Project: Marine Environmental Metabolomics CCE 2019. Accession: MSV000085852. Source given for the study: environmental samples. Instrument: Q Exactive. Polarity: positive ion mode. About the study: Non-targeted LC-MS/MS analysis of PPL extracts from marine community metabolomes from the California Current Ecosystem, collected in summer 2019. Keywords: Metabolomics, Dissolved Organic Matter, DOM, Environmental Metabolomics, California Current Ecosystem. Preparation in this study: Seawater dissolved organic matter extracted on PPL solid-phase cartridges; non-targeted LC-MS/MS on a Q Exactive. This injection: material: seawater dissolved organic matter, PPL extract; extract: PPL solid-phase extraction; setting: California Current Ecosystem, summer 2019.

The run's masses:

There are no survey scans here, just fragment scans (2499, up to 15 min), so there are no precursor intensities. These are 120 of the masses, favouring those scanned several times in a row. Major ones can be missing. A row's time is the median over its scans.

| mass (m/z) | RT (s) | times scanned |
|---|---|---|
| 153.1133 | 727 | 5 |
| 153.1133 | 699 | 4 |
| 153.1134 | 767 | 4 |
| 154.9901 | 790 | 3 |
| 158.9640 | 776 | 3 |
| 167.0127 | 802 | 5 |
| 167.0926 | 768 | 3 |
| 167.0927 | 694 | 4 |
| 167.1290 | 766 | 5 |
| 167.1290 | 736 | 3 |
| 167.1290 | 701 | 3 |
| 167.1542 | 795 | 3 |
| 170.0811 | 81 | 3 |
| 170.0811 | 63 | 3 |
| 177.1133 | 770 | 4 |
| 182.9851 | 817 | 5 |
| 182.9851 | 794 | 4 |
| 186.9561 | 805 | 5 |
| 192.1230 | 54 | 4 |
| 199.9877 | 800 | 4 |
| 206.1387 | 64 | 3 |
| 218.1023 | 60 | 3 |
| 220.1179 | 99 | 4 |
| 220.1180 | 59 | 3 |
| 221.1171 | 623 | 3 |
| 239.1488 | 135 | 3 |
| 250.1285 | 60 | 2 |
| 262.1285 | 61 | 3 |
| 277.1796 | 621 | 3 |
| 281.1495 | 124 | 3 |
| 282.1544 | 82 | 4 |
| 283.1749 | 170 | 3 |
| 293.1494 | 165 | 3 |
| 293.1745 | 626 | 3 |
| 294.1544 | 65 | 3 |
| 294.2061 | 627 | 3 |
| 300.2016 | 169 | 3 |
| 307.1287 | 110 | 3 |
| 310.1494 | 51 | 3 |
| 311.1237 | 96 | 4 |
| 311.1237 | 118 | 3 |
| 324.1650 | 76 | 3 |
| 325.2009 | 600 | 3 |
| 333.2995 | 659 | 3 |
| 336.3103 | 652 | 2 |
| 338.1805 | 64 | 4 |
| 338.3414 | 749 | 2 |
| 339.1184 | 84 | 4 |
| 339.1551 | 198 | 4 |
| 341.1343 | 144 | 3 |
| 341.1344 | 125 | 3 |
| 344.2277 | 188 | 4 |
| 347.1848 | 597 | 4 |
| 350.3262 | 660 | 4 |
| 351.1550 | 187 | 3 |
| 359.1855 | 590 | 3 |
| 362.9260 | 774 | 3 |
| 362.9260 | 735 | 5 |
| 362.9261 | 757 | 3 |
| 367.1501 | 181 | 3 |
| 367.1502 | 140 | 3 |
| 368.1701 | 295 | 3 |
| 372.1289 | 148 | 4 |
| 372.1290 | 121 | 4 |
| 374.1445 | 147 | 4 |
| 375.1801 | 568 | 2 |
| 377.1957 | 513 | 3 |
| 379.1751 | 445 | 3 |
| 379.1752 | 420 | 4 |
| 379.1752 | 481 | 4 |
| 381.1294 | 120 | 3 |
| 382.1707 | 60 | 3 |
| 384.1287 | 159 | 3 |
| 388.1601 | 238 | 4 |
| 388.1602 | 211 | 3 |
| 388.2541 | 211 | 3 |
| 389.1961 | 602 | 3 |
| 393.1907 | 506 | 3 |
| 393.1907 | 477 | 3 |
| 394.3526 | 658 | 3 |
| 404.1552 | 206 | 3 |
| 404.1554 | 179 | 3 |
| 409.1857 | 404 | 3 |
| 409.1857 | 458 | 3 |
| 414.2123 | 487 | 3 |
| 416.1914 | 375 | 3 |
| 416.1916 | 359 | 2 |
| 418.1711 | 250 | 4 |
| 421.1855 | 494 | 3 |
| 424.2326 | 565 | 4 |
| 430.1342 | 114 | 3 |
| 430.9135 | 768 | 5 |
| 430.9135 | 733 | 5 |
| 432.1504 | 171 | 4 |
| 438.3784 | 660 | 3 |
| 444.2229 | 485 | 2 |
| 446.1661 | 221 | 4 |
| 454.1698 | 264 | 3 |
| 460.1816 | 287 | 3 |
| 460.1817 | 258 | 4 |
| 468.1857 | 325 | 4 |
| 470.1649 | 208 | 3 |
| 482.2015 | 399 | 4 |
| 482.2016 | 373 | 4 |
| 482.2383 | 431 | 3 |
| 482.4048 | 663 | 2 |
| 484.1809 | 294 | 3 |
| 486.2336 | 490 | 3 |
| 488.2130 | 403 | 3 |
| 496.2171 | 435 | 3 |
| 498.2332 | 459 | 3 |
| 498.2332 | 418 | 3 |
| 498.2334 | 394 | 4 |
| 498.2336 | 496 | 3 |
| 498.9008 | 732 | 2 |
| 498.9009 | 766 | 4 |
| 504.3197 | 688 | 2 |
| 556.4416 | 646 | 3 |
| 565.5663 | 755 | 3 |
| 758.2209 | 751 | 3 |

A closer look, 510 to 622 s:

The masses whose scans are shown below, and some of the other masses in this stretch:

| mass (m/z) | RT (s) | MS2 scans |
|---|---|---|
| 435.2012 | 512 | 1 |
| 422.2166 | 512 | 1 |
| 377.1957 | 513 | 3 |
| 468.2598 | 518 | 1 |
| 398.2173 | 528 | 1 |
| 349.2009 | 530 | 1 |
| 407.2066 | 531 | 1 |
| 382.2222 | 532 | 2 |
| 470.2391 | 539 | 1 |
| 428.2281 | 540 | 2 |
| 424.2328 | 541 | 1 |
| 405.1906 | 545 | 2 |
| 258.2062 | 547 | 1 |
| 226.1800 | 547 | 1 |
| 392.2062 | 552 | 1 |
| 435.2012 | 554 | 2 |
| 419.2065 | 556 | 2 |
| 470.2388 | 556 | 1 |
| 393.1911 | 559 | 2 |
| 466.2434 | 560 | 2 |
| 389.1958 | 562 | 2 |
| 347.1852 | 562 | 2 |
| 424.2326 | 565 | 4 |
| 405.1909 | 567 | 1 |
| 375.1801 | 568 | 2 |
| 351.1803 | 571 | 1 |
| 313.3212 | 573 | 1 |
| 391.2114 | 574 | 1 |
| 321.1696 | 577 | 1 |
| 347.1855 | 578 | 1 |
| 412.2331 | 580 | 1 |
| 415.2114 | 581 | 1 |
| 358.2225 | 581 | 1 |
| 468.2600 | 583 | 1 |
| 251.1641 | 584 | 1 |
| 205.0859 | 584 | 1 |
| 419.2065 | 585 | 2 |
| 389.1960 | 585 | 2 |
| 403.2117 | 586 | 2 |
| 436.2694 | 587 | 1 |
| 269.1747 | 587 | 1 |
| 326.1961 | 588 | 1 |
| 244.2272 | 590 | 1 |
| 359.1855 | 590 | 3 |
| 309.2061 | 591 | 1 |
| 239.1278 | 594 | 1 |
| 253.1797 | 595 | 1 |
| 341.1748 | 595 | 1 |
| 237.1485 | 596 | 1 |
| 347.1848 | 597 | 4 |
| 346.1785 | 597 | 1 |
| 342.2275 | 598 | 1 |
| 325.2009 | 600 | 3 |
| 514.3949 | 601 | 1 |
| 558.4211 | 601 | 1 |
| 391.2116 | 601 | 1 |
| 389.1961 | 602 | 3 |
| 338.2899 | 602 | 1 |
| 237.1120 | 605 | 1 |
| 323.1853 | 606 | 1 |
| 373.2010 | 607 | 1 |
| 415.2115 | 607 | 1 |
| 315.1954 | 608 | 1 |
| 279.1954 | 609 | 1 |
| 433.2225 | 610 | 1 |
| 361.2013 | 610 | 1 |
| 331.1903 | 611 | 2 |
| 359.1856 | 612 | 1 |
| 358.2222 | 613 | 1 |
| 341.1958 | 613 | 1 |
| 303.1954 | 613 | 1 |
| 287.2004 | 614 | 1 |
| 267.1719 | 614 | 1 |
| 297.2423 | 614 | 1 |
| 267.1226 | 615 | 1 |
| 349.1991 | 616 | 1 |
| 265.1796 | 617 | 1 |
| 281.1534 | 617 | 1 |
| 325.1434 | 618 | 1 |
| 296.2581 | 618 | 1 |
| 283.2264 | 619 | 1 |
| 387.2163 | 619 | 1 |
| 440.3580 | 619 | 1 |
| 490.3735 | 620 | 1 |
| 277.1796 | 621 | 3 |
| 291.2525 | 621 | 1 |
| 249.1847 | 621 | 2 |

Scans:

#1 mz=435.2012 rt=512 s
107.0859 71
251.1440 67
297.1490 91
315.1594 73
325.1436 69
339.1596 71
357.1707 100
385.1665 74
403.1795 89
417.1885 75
The ion is C23H31O8+. Estimated probability 0.94.
Assigned peaks:
  107.0859: C8H11+
  251.1440: C18H19O+
  297.1490: C19H21O3+
  315.1594: C19H23O4+
  325.1436: C20H21O4+
  339.1596: C21H23O4+
  357.1707: C21H25O5+
  385.1665: C22H25O6+

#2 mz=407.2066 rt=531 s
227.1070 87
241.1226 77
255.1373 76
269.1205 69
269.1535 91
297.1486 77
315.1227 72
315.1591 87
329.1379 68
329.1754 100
Ion C22H31O7+, likely [M+H]+ of C22H30O7; structure open. Estimated probability 0.92.
Assigned peaks:
  227.1070: C15H15O2+
  241.1226: C16H17O2+
  297.1486: C19H21O3+
  329.1754: C20H25O4+

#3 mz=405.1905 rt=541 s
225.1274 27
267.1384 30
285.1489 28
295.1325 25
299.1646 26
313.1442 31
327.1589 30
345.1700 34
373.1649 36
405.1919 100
The ion is C22H29O7+. Estimated probability 1.00.
Assigned peaks:
  225.1274: C16H17O+
  267.1384: C18H19O2+
  285.1489: C18H21O3+
  299.1646: C19H23O3+
  313.1442: C19H21O4+
  345.1700: C20H25O5+
  373.1649: C21H25O6+
  405.1919: C22H29O7+ precursor

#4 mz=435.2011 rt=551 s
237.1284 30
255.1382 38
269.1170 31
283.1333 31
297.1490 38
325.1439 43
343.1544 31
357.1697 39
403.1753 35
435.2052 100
Ion C23H31O8+, likely [M+H]+ of C23H30O8; structure open. Estimated probability 0.84.
Assigned peaks:
  237.1284: C17H17O+
  255.1382: C17H19O2+
  283.1333: C18H19O3+
  297.1490: C19H21O3+
  325.1439: C20H21O4+
  343.1544: C20H23O5+
  403.1753: C22H27O7+
  435.2052: C23H31O8+ precursor

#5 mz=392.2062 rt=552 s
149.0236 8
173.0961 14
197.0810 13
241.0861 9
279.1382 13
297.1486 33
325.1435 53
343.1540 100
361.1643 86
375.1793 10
Ion C21H30NO6+, likely [M+NH4]+ of C21H26O6; structure open.

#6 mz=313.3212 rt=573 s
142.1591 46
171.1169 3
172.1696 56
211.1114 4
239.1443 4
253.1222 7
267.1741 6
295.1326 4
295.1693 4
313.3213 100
Ion C19H41N2O+, likely [M+H]+ of C19H40N2O; structure open. Estimated probability 0.95. Likely class: Carboxylic acids and derivatives.
Assigned peaks:
  142.1591: C9H20N+
  172.1696: C10H22NO+
  313.3213: C19H41N2O+ precursor

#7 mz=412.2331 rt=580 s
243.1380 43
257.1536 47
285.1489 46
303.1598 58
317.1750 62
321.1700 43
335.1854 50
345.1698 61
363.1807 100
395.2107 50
Ion C21H34NO7+, likely [M+NH4]+ of C21H30O7; structure open. Estimated probability 0.97.
Assigned peaks:
  285.1489: C18H21O3+
  303.1598: C18H23O4+
  317.1750: C19H25O4+
  321.1700: C18H25O5+
  363.1807: C20H27O6+

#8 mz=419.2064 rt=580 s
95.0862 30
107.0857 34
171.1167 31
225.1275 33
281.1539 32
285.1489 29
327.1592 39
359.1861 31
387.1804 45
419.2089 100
The ion is C23H31O7+. Estimated probability 0.99.
Assigned peaks:
  95.0862: C7H11+
  107.0857: C8H11+
  171.1167: C13H15+
  225.1275: C16H17O+
  281.1539: C19H21O2+
  285.1489: C18H21O3+
  359.1861: C21H27O5+
  387.1804: C22H27O6+
  419.2089: C23H31O7+ precursor

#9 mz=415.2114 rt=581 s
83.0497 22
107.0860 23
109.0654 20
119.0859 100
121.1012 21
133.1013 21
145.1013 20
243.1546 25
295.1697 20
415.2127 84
The ion is C24H31O6+. Estimated probability 0.99.
Assigned peaks:
  83.0497: C5H7O+
  107.0860: C8H11+
  109.0654: C7H9O+
  119.0859: C9H11+
  121.1012: C9H13+
  133.1013: C10H13+
  145.1013: C11H13+
  295.1697: C20H23O2+
  415.2127: C24H31O6+ precursor

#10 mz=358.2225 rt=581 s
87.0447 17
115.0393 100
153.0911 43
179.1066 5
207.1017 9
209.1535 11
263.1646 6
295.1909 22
Ion C18H32NO6+, likely [M+NH4]+ of C18H28O6; structure open. Estimated probability 0.98.
Assigned peaks:
  87.0447: C4H7O2+
  115.0393: C5H7O3+
  153.0911: C9H13O2+
  179.1066: C11H15O2+
  209.1535: C13H21O2+
  263.1646: C16H23O3+
  295.1909: C17H27O4+

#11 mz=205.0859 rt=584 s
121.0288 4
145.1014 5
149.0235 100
The ion is C12H13O3+. Estimated probability 1.00.
Assigned peaks:
  121.0288: C7H5O2+
  149.0235: C8H5O3+

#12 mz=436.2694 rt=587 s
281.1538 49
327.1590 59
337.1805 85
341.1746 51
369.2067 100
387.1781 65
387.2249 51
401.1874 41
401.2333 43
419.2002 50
Mass differences fit H2O + NH3 to 401.2333.

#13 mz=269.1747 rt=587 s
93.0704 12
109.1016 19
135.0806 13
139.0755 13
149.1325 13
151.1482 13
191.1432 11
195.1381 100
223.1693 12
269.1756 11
Ion C15H25O4+, likely [M+H]+ of C15H24O4; structure open. Estimated probability 0.90.
Assigned peaks:
  93.0704: C7H9+
  109.1016: C8H13+
  135.0806: C9H11O+
  139.0755: C8H11O2+
  149.1325: C11H17+
  151.1482: C11H19+
  191.1432: C13H19O+
  195.1381: C12H19O2+
  223.1693: C14H23O2+
  269.1756: C15H25O4+ precursor

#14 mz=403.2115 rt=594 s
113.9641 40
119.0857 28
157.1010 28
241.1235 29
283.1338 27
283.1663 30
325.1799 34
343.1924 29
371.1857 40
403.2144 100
The ion is C23H31O6+. Estimated probability 1.00.
Assigned peaks:
  119.0857: C9H11+
  157.1010: C12H13+
  241.1235: C16H17O2+
  283.1338: C18H19O3+
  343.1924: C21H27O4+
  371.1857: C22H27O5+
  403.2144: C23H31O6+ precursor

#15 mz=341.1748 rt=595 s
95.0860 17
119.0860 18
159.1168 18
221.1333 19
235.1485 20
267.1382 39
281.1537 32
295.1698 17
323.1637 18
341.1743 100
The ion is C21H25O4+. Estimated probability 0.99.
Assigned peaks:
  95.0860: C7H11+
  119.0860: C9H11+
  159.1168: C12H15+
  221.1333: C17H17+
  235.1485: C18H19+
  267.1382: C18H19O2+
  281.1537: C19H21O2+
  295.1698: C20H23O2+
  341.1743: C21H25O4+ precursor

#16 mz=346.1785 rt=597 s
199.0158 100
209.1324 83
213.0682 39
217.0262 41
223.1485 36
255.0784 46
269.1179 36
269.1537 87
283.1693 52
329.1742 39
Unassigned.

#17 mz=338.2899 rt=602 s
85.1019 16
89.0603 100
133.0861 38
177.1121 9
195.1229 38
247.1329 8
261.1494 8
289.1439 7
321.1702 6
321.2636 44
Ion C17H40NO5+, likely [M+NH4]+ of C17H36O5; structure open. Estimated probability 0.96. Likely class: Organooxygen compounds.
Ranked candidates for C17H36O5 [M+NH4]+:
  2-[2-[2-(2-nonoxyethoxy)ethoxy]ethoxy]ethanol, CCCCCCCCCOCCOCCOCCOCCO (0.34)
  2-[2-[2-[2-(7-methyloctoxy)ethoxy]ethoxy]ethoxy]ethanol, CC(C)CCCCCCOCCOCCOCCOCCO (0.06)
  something else (0.60)
Assigned peaks:
  85.1019: C6H13+
  195.1229: C8H19O5+

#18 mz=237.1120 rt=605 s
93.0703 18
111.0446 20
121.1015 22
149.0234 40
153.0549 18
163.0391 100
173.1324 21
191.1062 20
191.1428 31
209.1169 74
Ion C13H17O4+, likely [M+H]+ of C13H16O4; structure open. Estimated probability 0.92. Likely class: Benzene and substituted derivatives. A better scan would help confirm this.
Ranked candidates for C13H16O4 [M+H]+:
  Butyl methyl phthalate, CCCCOC(=O)c1ccccc1C(=O)OC (0.15)
  something else (0.85)
Assigned peaks:
  93.0703: C7H9+
  111.0446: C6H7O2+
  121.1015: C9H13+
  149.0234: C8H5O3+
  153.0549: C8H9O3+
  163.0391: C9H7O3+

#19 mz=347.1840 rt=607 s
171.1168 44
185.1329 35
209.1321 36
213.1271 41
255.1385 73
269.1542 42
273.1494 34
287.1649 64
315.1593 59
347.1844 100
Ranked ion formulas (unconfirmed): C20H27O5+ 0.59. The first would be C20H26O5 as [M+H]+. Under C20H27O5+: assigned ions: 315.1593 C19H23O4+, 287.1649 C18H23O3+, 273.1494 C17H21O3+, 269.1542 C18H21O2+, 255.1385 C17H19O2+, 185.1329 C14H17+, 171.1168 C13H15+. Mass differences fit CH4O to 315.1593, C2H4O2 to 287.1649, C6H10O5 to 185.1329.

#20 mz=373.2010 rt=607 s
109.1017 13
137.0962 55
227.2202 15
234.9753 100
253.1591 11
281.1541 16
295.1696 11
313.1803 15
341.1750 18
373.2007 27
The ion is C22H29O5+. Estimated probability 1.00.
Assigned peaks:
  109.1017: C8H13+
  137.0962: C9H13O+
  253.1591: C18H21O+
  281.1541: C19H21O2+
  295.1696: C20H23O2+
  313.1803: C20H25O3+
  341.1750: C21H25O4+
  373.2007: C22H29O5+ precursor

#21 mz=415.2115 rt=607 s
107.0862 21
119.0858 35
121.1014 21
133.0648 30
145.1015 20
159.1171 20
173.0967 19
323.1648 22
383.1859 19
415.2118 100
Tentative composition C24H31O6+. Estimated probability 0.79.
Assigned peaks:
  107.0862: C8H11+
  119.0858: C9H11+
  121.1014: C9H13+
  133.0648: C9H9O+
  145.1015: C11H13+
  159.1171: C12H15+
  173.0967: C12H13O+
  323.1648: C21H23O3+
  383.1859: C23H27O5+
  415.2118: C24H31O6+ precursor

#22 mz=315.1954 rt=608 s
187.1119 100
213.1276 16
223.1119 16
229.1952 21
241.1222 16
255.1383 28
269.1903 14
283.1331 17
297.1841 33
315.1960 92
Tentatively CC(C)c1ccc2c(c1)C(=O)CC1C(C)(C(=O)O)CCCC21C or a related isomer (C20H26O3, [M+H]+). Estimated probability 0.55. Likely class: Prenol lipids.
Ranked candidates for C20H26O3 [M+H]+:
  CC(C)c1ccc2c(c1)C(=O)CC1C(C)(C(=O)O)CCCC21C (0.15)
  something else (0.85)
Assigned peaks:
  187.1119: C13H15O+
  213.1276: C15H17O+
  229.1952: C17H25+
  241.1222: C16H17O2+
  255.1383: C17H19O2+
  269.1903: C19H25O+
  315.1960: C20H27O3+ precursor

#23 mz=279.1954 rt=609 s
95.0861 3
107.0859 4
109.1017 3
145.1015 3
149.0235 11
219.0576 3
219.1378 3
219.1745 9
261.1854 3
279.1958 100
The ion is C17H27O3+. Estimated probability 1.00.
Assigned peaks:
  95.0861: C7H11+
  107.0859: C8H11+
  109.1017: C8H13+
  145.1015: C11H13+
  219.1378: C14H19O2+
  219.1745: C15H23O+
  261.1854: C17H25O2+
  279.1958: C17H27O3+ precursor

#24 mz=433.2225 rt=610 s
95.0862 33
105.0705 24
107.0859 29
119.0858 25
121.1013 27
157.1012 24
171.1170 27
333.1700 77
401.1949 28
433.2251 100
Ion C24H33O7+, likely [M+H]+ of C24H32O7; structure open. Estimated probability 0.82.
Assigned peaks:
  95.0862: C7H11+
  105.0705: C8H9+
  107.0859: C8H11+
  119.0858: C9H11+
  121.1013: C9H13+
  157.1012: C12H13+
  171.1170: C13H15+
  333.1700: C19H25O5+
  433.2251: C24H33O7+ precursor

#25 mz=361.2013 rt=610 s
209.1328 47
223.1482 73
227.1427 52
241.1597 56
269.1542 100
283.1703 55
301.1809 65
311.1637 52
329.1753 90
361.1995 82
Mass differences fit CH4O to 329.1753, C2H4O2 to 301.1809.

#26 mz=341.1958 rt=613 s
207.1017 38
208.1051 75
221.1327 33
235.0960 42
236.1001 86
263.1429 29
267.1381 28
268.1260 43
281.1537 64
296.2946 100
The ion is C18H29O6+. This ion alone may not settle the call.

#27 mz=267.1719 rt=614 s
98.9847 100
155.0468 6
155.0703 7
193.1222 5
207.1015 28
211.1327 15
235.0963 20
Tentatively Tributyl phosphate, CCCCOP(=O)(OCCCC)OCCCC (C12H27O4P, [M+H]+). Estimated probability 0.62. Likely class: Organic phosphoric acids and derivatives.
Ranked candidates for C12H27O4P [M+H]+:
  Tributyl phosphate, CCCCOP(=O)(OCCCC)OCCCC (0.62)
  Triisobutyl phosphate, CC(C)COP(=O)(OCC(C)C)OCC(C)C (0.08)
  something else (0.30)
Assigned peaks:
  98.9847: H4O4P+
  155.0468: C4H12O4P+

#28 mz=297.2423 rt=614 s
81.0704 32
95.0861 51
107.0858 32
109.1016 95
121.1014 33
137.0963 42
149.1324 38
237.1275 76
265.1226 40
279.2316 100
Ion C18H33O3+, likely [M+H]+ of C18H32O3; structure open. Estimated probability 0.77.
Assigned peaks:
  81.0704: C6H9+
  95.0861: C7H11+
  107.0858: C8H11+
  109.1016: C8H13+
  121.1014: C9H13+
  137.0963: C9H13O+
  149.1324: C11H17+

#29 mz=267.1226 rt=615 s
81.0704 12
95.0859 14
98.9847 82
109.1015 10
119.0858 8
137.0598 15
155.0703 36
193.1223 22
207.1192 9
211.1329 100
Tentative composition C14H19O5+. Estimated probability 0.75.
Assigned peaks:
  81.0704: C6H9+
  95.0859: C7H11+
  109.1015: C8H13+
  119.0858: C9H11+
  137.0598: C8H9O2+
  155.0703: C8H11O3+
  193.1223: C12H17O2+
  211.1329: C12H19O3+

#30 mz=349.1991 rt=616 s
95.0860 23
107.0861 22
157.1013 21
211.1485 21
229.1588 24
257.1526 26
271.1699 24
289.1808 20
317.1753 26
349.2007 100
Ion C20H29O5+, likely [M+H]+ of C20H28O5; structure open. Estimated probability 0.70.
Assigned peaks:
  95.0860: C7H11+
  107.0861: C8H11+
  157.1013: C12H13+
  211.1485: C16H19+
  229.1588: C16H21O+
  271.1699: C18H23O2+
  289.1808: C18H25O3+
  317.1753: C19H25O4+
  349.2007: C20H29O5+ precursor

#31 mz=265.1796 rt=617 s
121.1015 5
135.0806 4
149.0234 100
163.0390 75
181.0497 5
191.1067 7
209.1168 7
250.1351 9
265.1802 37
The ion is C16H25O3+. Much of the strong signal is not assigned to this ion.

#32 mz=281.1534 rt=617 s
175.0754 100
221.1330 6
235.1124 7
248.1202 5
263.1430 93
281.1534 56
Ion C19H21O2+, likely [M+H]+ of C19H20O2; structure open. Estimated probability 0.82.
Assigned peaks:
  175.0754: C11H11O2+
  221.1330: C17H17+
  235.1124: C17H15O+
  263.1430: C19H19O+
  281.1534: C19H21O2+ precursor

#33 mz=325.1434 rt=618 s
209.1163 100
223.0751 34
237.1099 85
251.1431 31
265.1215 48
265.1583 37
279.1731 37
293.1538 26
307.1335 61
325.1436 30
Ion C20H21O4+, likely [M+H]+ of C20H20O4; structure open. Estimated probability 0.77.
Assigned peaks:
  223.0751: C15H11O2+
  251.1431: C18H19O+
  307.1335: C20H19O3+
  325.1436: C20H21O4+ precursor

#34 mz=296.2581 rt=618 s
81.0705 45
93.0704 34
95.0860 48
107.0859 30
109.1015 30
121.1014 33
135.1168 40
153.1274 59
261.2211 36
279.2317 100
The ion is C18H34NO2+. Estimated probability 1.00.
Assigned peaks:
  81.0705: C6H9+
  93.0704: C7H9+
  95.0860: C7H11+
  107.0859: C8H11+
  109.1015: C8H13+
  121.1014: C9H13+
  135.1168: C10H15+
  153.1274: C10H17O+

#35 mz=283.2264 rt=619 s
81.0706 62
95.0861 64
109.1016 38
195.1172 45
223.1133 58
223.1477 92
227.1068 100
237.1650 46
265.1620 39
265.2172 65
The ion is C17H31O3+.

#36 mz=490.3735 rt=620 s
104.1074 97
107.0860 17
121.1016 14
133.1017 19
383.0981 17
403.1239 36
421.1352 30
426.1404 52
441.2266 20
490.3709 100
Small ions: 133.1017 C10H13+, 121.1016 C9H13+, 107.0860 C8H11+, 104.1074 C5H14NO+.

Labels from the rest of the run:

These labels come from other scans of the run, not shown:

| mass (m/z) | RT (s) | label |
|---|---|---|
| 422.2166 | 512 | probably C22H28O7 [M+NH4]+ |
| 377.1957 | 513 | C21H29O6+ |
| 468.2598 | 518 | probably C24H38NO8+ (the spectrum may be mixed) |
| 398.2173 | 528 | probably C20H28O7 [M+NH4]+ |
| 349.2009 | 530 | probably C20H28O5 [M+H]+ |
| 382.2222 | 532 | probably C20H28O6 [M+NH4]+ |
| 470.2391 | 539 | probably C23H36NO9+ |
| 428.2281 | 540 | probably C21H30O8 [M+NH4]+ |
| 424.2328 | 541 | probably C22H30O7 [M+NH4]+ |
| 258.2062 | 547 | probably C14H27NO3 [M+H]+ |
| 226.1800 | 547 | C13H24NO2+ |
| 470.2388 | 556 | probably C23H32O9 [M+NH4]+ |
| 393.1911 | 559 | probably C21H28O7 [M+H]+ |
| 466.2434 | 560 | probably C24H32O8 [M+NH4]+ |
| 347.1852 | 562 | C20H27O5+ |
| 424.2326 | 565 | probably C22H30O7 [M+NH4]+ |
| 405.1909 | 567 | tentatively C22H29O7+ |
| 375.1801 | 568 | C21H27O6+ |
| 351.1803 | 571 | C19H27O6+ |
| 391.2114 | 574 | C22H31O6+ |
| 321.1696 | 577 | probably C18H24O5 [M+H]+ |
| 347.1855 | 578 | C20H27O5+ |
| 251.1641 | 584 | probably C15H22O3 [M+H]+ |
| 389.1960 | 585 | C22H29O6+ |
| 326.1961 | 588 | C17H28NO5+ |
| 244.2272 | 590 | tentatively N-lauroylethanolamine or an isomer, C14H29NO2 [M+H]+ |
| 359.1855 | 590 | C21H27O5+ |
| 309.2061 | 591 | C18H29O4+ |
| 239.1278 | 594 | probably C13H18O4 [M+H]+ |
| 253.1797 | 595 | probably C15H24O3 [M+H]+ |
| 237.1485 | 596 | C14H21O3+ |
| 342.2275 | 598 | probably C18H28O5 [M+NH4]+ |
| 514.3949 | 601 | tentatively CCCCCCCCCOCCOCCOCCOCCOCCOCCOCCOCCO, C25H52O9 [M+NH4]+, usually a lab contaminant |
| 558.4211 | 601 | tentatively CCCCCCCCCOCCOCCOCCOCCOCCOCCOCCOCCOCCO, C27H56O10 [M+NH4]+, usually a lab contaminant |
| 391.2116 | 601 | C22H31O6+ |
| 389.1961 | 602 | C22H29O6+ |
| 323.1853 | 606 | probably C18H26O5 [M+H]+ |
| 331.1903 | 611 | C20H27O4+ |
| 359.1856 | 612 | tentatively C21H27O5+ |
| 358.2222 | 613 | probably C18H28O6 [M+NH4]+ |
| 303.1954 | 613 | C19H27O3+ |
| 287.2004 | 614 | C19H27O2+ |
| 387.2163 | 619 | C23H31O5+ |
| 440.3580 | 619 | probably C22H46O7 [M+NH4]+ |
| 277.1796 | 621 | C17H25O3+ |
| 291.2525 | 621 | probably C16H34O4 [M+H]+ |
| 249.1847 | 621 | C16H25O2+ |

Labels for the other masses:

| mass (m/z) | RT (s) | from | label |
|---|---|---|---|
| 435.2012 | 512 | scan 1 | C23H31O8+ |
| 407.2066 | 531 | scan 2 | probably C22H30O7 [M+H]+ |
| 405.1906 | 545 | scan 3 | C22H29O7+ |
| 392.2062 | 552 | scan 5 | probably C21H26O6 [M+NH4]+ |
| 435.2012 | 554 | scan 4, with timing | probably [M+H-H2O]+ of the molecule that gives 470.2388 (C23H32O9) |
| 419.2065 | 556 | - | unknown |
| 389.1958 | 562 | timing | probably [M+H-H2O]+ of the molecule that gives 424.2326 (C22H30O7) |
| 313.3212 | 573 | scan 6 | probably C19H40N2O [M+H]+ |
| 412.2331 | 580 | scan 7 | probably C21H30O7 [M+NH4]+ |
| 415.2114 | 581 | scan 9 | C24H31O6+ |
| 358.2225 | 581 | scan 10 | probably C18H28O6 [M+NH4]+ |
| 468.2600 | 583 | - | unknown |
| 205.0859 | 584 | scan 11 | C12H13O3+ |
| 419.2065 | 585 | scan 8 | C23H31O7+ |
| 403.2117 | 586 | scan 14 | C23H31O6+ |
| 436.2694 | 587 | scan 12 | unknown |
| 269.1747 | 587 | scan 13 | probably C15H24O4 [M+H]+ |
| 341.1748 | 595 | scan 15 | C21H25O4+ |
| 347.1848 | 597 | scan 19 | unknown |
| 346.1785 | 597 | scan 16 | unknown |
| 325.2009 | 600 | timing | probably [M+H]+ of the molecule that gives 342.2275 (C18H28O5) |
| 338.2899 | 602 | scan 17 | probably C17H36O5 [M+NH4]+ |
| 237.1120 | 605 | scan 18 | probably C13H16O4 [M+H]+ |
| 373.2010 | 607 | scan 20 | C22H29O5+ |
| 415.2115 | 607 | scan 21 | tentatively C24H31O6+ |
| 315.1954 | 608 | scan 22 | tentatively CC(C)c1ccc2c(c1)C(=O)CC1C(C)(C(=O)O)CCCC21C or an isomer, C20H26O3 [M+H]+ |
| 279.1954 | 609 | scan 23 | C17H27O3+ |
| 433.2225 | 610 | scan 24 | probably C24H32O7 [M+H]+ |
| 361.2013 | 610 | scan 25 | unknown |
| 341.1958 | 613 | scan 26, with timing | probably [M+H]+ of the molecule that gives 358.2222 (C18H28O6) |
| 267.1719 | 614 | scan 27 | tentatively Tributyl phosphate, C12H27O4P [M+H]+, usually a lab contaminant |
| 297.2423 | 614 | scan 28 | probably C18H32O3 [M+H]+ |
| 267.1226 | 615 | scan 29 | tentatively C14H19O5+ |
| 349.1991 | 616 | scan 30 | probably C20H28O5 [M+H]+ |
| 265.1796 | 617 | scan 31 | probably C16H25O3+ (the spectrum may be mixed) |
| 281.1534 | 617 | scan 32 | probably C19H20O2 [M+H]+ |
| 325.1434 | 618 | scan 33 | probably C20H20O4 [M+H]+ |
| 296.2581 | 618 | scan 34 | C18H34NO2+ |
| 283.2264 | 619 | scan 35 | probably C17H31O3+ |
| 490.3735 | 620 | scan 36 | unknown |

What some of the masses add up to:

- At 556 s, 2 masses probably come from one molecule, C23H32O9: 470.2388 [M+NH4]+ and 435.2012 [M+H-H2O]+.
- At 565 s, 2 masses probably come from one molecule, C22H30O7: 424.2326 [M+NH4]+ and 389.1958 [M+H-H2O]+.
- At 598 s, 2 masses probably come from one molecule, C18H28O5: 342.2275 [M+NH4]+ and 325.2009 [M+H]+.
- At 613 s, 2 masses probably come from one molecule, C18H28O6: 358.2222 [M+NH4]+ and 341.1958 [M+H]+.